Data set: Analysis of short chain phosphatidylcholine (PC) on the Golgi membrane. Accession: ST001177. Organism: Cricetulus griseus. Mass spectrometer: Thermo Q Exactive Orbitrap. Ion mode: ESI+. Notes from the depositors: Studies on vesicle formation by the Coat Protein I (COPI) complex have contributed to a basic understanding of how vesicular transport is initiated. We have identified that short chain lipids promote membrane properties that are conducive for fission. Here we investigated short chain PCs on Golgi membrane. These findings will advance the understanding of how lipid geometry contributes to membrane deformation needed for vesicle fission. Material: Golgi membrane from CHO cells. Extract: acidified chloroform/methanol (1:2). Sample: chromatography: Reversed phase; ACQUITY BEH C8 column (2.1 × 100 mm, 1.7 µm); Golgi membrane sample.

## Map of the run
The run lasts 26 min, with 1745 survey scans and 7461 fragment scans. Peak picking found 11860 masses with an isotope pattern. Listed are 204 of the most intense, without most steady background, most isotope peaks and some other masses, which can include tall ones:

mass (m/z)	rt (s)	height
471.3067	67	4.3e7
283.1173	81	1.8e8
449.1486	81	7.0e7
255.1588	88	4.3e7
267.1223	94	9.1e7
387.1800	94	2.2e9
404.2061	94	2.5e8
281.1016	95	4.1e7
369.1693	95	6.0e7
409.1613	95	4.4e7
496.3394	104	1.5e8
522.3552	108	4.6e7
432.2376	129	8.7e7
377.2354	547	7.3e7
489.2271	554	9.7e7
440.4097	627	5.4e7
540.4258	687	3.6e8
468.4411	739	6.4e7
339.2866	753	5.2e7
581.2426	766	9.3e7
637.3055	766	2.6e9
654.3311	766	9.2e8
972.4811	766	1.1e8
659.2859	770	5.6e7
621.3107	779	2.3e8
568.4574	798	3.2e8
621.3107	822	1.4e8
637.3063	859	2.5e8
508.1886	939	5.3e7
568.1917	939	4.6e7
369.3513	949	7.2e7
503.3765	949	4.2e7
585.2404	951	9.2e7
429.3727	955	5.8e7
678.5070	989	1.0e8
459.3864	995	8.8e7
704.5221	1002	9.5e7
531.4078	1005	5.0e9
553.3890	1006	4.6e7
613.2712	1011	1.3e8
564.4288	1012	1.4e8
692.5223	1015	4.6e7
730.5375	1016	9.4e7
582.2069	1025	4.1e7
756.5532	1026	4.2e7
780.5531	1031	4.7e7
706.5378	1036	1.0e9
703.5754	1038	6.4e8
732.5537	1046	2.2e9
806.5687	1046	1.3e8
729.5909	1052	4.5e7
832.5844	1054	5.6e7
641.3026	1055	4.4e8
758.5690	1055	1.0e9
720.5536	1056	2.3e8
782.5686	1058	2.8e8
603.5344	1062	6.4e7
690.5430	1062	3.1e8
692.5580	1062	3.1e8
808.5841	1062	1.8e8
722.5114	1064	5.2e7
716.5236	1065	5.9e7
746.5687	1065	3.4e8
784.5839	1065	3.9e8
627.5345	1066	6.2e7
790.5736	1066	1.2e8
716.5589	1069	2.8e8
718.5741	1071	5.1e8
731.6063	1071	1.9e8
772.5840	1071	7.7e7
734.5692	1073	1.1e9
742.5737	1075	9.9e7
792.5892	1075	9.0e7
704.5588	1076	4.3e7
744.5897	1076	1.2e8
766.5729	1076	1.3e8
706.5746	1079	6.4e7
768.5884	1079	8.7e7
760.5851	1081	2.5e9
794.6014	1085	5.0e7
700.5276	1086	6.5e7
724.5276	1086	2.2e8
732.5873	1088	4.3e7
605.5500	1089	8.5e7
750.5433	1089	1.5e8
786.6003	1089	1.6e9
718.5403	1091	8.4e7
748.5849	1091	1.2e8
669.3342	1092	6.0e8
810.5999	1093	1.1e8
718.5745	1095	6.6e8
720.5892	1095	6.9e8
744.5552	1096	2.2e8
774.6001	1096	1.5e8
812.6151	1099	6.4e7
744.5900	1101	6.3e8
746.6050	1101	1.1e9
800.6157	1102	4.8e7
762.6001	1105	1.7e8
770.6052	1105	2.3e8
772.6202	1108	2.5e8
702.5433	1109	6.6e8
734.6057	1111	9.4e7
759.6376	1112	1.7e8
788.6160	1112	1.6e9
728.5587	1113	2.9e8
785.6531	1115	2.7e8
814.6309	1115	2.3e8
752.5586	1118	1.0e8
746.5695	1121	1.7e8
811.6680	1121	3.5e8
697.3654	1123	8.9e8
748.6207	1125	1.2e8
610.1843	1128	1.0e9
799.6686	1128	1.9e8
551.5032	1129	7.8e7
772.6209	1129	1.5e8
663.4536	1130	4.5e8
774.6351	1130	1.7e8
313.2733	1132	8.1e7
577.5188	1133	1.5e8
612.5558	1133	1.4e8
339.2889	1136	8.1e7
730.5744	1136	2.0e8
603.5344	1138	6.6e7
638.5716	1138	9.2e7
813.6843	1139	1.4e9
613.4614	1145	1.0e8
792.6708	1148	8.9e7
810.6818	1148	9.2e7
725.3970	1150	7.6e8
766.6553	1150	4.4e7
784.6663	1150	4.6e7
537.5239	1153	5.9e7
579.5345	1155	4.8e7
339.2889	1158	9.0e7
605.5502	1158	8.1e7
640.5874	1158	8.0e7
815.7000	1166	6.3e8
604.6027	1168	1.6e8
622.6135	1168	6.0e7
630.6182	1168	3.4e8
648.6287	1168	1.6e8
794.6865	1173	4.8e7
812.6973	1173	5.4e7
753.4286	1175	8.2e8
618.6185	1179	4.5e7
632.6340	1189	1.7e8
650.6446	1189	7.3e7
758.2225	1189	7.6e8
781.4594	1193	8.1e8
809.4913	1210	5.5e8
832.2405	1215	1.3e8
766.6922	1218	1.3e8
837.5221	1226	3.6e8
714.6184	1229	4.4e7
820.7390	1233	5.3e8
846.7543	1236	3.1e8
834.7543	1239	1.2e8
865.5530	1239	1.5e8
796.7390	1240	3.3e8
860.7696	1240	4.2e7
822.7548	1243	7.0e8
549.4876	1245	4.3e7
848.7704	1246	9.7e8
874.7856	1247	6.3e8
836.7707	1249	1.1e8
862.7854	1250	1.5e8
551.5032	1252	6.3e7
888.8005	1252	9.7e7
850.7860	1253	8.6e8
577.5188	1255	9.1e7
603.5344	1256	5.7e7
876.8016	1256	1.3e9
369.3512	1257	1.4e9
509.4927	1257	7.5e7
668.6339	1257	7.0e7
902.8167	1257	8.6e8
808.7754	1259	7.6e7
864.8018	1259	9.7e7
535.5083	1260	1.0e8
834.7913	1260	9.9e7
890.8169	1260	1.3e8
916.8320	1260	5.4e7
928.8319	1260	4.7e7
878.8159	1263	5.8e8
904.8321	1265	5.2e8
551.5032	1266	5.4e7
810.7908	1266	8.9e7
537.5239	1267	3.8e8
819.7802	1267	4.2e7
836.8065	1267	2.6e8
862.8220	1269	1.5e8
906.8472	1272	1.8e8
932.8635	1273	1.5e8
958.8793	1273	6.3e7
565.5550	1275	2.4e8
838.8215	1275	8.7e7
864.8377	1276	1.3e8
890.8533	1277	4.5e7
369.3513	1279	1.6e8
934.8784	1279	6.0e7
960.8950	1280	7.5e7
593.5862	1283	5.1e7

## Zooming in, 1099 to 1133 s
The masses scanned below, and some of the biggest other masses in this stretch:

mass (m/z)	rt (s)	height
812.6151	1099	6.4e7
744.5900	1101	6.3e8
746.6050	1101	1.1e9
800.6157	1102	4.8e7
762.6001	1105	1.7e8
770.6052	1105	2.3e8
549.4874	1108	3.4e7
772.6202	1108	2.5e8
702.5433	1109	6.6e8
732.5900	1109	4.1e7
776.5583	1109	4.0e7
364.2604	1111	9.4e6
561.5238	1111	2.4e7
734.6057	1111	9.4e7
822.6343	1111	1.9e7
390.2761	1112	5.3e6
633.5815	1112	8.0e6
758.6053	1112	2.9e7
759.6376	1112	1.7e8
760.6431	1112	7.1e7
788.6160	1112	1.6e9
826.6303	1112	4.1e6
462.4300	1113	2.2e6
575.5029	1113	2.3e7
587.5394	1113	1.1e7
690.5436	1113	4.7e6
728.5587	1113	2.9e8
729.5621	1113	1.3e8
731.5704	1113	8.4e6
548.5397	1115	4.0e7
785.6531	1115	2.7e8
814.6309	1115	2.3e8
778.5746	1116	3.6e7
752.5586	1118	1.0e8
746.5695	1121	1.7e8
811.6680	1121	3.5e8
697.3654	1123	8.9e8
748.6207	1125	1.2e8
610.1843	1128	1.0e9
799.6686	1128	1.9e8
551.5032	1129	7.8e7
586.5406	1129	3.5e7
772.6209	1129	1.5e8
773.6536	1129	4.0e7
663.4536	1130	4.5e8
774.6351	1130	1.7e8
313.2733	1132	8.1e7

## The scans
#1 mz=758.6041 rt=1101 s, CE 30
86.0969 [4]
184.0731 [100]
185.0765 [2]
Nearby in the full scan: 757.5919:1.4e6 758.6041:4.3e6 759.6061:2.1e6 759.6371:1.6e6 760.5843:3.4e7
Tentative composition C43H85NO7P+. (p = 0.87). Likely class: Glycerophospholipids.
Assigned peaks: 184.0731 C5H15NO4P+ | 86.0969 C5H12N+

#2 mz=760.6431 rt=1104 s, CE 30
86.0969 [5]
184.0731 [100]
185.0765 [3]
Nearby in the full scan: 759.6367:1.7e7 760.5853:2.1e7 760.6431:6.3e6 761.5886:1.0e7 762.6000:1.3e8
Lipid SM 38:1;O2 (C43H87N2O6P, [M+H]+); chains and positions are not fixed. What was isolated is the M+1 isotope of that ion. (p = 0.93) The spectrum may be mixed.

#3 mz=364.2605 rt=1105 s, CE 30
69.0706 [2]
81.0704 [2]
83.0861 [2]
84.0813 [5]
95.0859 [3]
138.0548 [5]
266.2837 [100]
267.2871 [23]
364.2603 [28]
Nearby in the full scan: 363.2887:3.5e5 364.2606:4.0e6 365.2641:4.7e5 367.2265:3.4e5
Tentative composition C18H39NO4P+.

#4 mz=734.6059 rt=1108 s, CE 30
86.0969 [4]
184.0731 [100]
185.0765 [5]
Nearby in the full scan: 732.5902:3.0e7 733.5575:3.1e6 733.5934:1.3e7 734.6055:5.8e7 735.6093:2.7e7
Lipid: PC O-33:0 (C41H84NO7P, [M+H]+).
Assigned peaks: 184.0731 C5H15NO4P+ | 86.0969 C5H12N+

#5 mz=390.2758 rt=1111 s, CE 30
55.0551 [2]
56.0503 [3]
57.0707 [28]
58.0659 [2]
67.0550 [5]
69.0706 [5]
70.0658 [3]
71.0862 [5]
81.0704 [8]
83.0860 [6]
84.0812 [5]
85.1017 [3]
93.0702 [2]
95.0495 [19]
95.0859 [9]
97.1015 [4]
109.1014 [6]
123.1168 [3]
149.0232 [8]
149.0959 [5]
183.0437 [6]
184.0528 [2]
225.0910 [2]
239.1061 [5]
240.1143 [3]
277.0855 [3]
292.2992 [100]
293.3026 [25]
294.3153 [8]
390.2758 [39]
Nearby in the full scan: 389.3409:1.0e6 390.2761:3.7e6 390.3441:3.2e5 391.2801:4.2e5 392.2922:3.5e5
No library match. Formula: undetermined. Losses from the precursor: H3PO4 to 292.2992. Small ions: 109.1014 C8H13+, 95.0859 C7H11+, 95.0495 C6H7O+, 83.0860 C6H11+, 81.0704 C6H9+, 71.0862 C5H11+, 69.0706 C5H9+.

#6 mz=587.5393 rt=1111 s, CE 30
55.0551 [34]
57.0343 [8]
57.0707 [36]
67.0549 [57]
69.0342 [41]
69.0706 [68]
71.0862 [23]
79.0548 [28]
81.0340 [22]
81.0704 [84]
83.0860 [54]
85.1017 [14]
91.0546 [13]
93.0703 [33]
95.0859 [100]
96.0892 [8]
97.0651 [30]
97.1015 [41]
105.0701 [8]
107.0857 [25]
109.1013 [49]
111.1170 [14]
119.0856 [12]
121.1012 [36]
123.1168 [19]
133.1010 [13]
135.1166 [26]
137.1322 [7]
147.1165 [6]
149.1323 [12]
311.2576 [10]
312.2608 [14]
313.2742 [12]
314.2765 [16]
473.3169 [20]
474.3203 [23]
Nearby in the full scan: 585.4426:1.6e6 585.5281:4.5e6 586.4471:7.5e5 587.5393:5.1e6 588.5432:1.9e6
Ion C39H71O3+, likely [M+H]+ of C39H70O3; structure open. (p = 0.73).
Chance of each structure for C39H70O3 [M+H]+: 2-[(Z)-octadec-9-enoyl]-4-oxohenicos-12-enal, CCCCCCCCC=CCCCCCCCC(=O)CC(C=O)C(=O)CCCCCCCC=CCCCCCCCC, p=0.07 | CCCCCC=CCC=CCCCCCCCC(=O)OCCCC(=O)CCCCCCCC=CCCCCCCCC (in silico), p=0.06 | CCCCCC=CCC=CCCCCCCCCC(O)CCOC(=O)CCCCCCCC=CCC=CCCCCC, p=0.04 | something else, p=0.83
Assigned peaks: 313.2742 C19H37O3+ | 311.2576 C19H35O3+ | 149.1323 C11H17+ | 147.1165 C11H15+ | 137.1322 C10H17+ | 135.1166 C10H15+ | 133.1010 C10H13+ | 121.1012 C9H13+ | 119.0856 C9H11+ | 111.1170 C8H15+ | 109.1013 C8H13+ | 107.0857 C8H11+ | 105.0701 C8H9+ | 97.1015 C7H13+ | 97.0651 C6H9O+ | 95.0859 C7H11+ | 93.0703 C7H9+ | 91.0546 C7H7+ | 85.1017 C6H13+ | 83.0860 C6H11+ | 81.0704 C6H9+ | 81.0340 C5H5O+ | 79.0548 C6H7+ | 71.0862 C5H11+ | 69.0706 C5H9+ | 69.0342 C4H5O+ | 67.0549 C5H7+ | 57.0707 C4H9+ | 57.0343 C3H5O+ | 55.0551 C4H7+

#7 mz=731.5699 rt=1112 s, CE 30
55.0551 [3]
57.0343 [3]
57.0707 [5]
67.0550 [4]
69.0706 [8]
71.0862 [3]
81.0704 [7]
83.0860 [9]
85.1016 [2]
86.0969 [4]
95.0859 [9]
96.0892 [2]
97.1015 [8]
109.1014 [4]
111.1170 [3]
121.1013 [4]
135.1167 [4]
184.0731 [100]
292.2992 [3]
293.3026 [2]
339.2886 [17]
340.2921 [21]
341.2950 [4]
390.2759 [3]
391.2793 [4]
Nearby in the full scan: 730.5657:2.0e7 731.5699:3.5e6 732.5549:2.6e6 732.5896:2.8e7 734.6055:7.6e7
Tentative composition C40H80N2O7P+.
Assigned peaks: 184.0731 C5H15NO4P+ | 121.1013 C9H13+ | 109.1014 C8H13+ | 97.1015 C7H13+ | 95.0859 C7H11+ | 86.0969 C5H12N+ | 83.0860 C6H11+ | 81.0704 C6H9+ | 69.0706 C5H9+ | 57.0707 C4H9+

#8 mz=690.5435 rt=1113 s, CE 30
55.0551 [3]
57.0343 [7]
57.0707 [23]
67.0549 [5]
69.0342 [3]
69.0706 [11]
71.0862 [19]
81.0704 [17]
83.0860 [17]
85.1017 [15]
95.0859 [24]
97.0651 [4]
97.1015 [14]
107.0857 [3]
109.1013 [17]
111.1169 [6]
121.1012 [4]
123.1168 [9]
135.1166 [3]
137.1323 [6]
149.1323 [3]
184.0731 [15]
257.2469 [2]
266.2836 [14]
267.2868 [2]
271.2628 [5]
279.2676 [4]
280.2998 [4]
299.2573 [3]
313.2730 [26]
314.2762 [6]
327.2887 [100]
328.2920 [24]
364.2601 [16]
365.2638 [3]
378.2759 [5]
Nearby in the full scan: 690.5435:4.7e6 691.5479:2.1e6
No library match. Formula: undetermined. Small ions: 137.1323 C10H17+, 111.1169 C8H15+, 109.1013 C8H13+, 97.1015 C7H13+, 95.0859 C7H11+, 85.1017 C6H13+, 83.0860 C6H11+, 81.0704 C6H9+, 71.0862 C5H11+, 69.0706 C5H9+, 67.0549 C5H7+.

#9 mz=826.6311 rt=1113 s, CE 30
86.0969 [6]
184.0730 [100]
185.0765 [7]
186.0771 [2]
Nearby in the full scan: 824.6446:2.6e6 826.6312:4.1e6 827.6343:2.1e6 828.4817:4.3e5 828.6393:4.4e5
Tentative composition C47H89NO8P+. (p = 0.87). Likely class: Glycerophospholipids.
Assigned peaks: 184.0730 C5H15NO4P+ | 86.0969 C5H12N+

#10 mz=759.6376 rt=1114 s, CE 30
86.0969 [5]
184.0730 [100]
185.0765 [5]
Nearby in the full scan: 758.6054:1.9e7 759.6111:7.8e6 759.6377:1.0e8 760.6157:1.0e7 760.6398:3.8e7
Fragments are those of a sphingomyelin. Mass fits SM 38:1;O2, C43H87N2O6P, as [M+H]+.
Assigned peaks: 184.0730 C5H15NO4P+ | 86.0969 C5H12N+

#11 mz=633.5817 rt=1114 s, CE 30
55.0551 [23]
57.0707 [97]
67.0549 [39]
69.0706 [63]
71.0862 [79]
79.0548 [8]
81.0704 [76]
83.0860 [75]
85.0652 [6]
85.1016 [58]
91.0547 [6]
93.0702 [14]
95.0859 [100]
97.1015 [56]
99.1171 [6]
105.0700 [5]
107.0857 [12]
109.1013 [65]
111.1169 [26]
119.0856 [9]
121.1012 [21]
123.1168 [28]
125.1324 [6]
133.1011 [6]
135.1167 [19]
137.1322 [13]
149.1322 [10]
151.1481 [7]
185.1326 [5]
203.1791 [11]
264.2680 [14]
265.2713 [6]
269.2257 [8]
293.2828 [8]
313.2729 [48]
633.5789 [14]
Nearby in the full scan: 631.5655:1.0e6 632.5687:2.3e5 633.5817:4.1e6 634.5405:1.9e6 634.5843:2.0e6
Tentative composition C41H77O4+.
Assigned peaks: 633.5789 precursor | 203.1791 C15H23+ | 185.1326 C14H17+ | 151.1481 C11H19+ | 149.1322 C11H17+ | 137.1322 C10H17+ | 135.1167 C10H15+ | 133.1011 C10H13+ | 125.1324 C9H17+ | 121.1012 C9H13+ | 119.0856 C9H11+ | 111.1169 C8H15+ | 109.1013 C8H13+ | 107.0857 C8H11+ | 105.0700 C8H9+ | 99.1171 C7H15+ | 97.1015 C7H13+ | 95.0859 C7H11+ | 93.0702 C7H9+ | 91.0547 C7H7+ | 85.1016 C6H13+ | 85.0652 C5H9O+ | 83.0860 C6H11+ | 81.0704 C6H9+ | 79.0548 C6H7+ | 71.0862 C5H11+ | 69.0706 C5H9+ | 67.0549 C5H7+ | 57.0707 C4H9+ | 55.0551 C4H7+

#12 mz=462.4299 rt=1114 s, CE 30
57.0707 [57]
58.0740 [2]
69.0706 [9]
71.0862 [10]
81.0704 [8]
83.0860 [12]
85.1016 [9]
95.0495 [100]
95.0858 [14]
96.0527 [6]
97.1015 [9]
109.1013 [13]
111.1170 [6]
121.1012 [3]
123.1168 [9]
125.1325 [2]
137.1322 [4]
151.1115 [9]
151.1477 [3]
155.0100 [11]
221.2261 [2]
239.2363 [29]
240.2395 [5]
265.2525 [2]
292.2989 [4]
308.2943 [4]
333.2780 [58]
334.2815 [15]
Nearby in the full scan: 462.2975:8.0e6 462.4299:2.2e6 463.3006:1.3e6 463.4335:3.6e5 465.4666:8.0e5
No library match. Formula: undetermined. Small ions: 111.1170 C8H15+, 109.1013 C8H13+, 97.1015 C7H13+, 95.0858 C7H11+, 95.0495 C6H7O+, 85.1016 C6H13+, 83.0860 C6H11+, 81.0704 C6H9+, 71.0862 C5H11+, 69.0706 C5H9+. The spectrum may be mixed.

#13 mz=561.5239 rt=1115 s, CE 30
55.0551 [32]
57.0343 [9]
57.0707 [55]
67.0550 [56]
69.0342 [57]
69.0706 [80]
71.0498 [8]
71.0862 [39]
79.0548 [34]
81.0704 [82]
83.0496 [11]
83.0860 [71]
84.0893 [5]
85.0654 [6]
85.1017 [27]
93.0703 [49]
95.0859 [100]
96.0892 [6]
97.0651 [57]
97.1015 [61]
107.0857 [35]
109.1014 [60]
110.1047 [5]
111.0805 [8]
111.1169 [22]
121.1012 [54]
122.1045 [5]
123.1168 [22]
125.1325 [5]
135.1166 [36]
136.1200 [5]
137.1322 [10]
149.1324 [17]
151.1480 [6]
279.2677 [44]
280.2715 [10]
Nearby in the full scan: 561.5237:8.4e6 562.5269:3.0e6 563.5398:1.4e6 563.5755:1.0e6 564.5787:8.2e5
Tentative composition C37H69O3+. (p = 0.70).
Assigned peaks: 151.1480 C11H19+ | 149.1324 C11H17+ | 137.1322 C10H17+ | 135.1166 C10H15+ | 125.1325 C9H17+ | 121.1012 C9H13+ | 111.1169 C8H15+ | 111.0805 C7H11O+ | 109.1014 C8H13+ | 107.0857 C8H11+ | 97.1015 C7H13+ | 97.0651 C6H9O+ | 95.0859 C7H11+ | 93.0703 C7H9+ | 85.1017 C6H13+ | 85.0654 C5H9O+ | 83.0860 C6H11+ | 83.0496 C5H7O+ | 81.0704 C6H9+ | 79.0548 C6H7+ | 71.0862 C5H11+ | 71.0498 C4H7O+ | 69.0706 C5H9+ | 69.0342 C4H5O+ | 67.0550 C5H7+ | 57.0707 C4H9+ | 57.0343 C3H5O+ | 55.0551 C4H7+

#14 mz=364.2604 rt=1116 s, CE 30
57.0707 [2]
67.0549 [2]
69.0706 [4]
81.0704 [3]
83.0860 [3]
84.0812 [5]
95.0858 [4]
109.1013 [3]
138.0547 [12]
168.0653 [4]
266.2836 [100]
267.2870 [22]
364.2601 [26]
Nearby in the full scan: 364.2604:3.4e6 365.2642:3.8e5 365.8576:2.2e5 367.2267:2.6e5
Tentative composition C18H39NO4P+. Possibly formed in the source.

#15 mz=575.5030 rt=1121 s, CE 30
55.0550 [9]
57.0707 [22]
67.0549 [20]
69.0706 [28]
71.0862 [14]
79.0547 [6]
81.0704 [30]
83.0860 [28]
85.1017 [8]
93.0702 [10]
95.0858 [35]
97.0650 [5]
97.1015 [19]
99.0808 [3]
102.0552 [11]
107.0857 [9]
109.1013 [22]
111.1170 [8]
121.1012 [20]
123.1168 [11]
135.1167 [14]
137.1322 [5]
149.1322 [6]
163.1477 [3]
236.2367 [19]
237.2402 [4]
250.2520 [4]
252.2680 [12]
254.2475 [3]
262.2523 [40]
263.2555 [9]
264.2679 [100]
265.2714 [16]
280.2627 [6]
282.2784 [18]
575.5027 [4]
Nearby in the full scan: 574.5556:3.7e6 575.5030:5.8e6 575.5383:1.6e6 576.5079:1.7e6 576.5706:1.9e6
Tentative composition C37H67O4+. This spectrum alone may not be enough to confirm it. (p = 0.62).
Assigned peaks: 575.5027 precursor | 149.1322 C11H17+ | 137.1322 C10H17+ | 135.1167 C10H15+ | 121.1012 C9H13+ | 111.1170 C8H15+ | 109.1013 C8H13+ | 107.0857 C8H11+ | 97.1015 C7H13+ | 97.0650 C6H9O+ | 95.0858 C7H11+ | 93.0702 C7H9+ | 85.1017 C6H13+ | 83.0860 C6H11+ | 81.0704 C6H9+ | 79.0547 C6H7+ | 71.0862 C5H11+ | 69.0706 C5H9+ | 67.0549 C5H7+ | 57.0707 C4H9+ | 55.0550 C4H7+

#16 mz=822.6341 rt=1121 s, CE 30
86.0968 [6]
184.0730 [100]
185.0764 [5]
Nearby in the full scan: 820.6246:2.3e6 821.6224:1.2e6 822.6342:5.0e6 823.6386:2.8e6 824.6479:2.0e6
[M+H]+ of PC O-40:5, C48H88NO7P (rule-based lipid annotation).
Assigned peaks: 184.0730 C5H15NO4P+ | 86.0968 C5H12N+

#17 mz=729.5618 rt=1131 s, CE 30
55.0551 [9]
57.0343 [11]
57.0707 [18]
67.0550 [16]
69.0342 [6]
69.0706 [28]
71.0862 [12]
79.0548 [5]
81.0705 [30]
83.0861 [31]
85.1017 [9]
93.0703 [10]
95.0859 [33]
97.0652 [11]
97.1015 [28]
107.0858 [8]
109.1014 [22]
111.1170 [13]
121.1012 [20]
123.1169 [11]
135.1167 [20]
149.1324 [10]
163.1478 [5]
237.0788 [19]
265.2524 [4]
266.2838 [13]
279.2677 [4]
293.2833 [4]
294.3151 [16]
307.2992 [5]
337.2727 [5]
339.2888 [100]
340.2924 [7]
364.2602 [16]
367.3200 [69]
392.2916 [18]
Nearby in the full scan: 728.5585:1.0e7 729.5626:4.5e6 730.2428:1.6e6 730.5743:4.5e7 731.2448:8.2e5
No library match. Formula: undetermined. Small ions: 149.1324 C11H17+, 135.1167 C10H15+, 121.1012 C9H13+, 111.1170 C8H15+, 109.1014 C8H13+, 107.0858 C8H11+, 97.1015 C7H13+, 97.0652 C6H9O+, 95.0859 C7H11+, 93.0703 C7H9+, 85.1017 C6H13+, 83.0861 C6H11+, 81.0705 C6H9+, 79.0548 C6H7+, 71.0862 C5H11+, 69.0706 C5H9+, 69.0342 C4H5O+, 67.0550 C5H7+.

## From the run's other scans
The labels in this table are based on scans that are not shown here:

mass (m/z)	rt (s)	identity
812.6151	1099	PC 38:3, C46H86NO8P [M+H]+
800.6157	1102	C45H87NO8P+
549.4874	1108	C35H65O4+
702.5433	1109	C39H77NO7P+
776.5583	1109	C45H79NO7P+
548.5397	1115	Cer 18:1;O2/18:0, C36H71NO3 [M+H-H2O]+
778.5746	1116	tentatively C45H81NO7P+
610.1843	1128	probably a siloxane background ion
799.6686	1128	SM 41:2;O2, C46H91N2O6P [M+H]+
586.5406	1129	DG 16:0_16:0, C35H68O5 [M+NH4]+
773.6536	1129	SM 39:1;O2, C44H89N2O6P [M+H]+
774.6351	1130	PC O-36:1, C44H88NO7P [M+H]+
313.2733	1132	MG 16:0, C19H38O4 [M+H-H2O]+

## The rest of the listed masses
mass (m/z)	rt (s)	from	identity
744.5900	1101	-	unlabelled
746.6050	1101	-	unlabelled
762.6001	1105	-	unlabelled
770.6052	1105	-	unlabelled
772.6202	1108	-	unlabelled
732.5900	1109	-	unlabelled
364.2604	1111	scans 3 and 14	tentatively C18H39NO4P+
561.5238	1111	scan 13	tentatively C37H69O3+
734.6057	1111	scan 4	PC O-33:0, C41H84NO7P [M+H]+
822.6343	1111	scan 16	PC O-40:5, C48H88NO7P [M+H]+
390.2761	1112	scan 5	unlabelled
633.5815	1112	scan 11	tentatively C41H77O4+
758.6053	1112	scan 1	tentatively C43H85NO7P+
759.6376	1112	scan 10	SM 38:1;O2, C43H87N2O6P [M+H]+
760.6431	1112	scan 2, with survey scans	probably an isotope peak of 759.6376
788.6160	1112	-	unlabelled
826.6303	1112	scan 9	tentatively C47H89NO8P+
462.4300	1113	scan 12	unlabelled
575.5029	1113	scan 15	tentatively C37H67O4+
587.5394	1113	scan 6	probably C39H70O3 [M+H]+
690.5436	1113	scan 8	unlabelled
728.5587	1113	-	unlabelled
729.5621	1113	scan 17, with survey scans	probably an isotope peak of 728.5587
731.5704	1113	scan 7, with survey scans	probably an isotope peak of 728.5587, and not the ion that its scan alone suggests
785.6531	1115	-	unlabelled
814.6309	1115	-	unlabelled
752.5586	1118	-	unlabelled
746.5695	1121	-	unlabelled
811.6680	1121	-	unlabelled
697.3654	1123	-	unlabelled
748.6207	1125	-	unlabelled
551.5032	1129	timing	probably [M+H-H2O]+ of the molecule that gives 586.5406 (DG 16:0_16:0)
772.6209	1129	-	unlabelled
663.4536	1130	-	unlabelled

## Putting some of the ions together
- At 1129 s, 2 masses probably come from one molecule, DG 16:0_16:0 (C35H68O5): 586.5406 [M+NH4]+ and 551.5032 [M+H-H2O]+.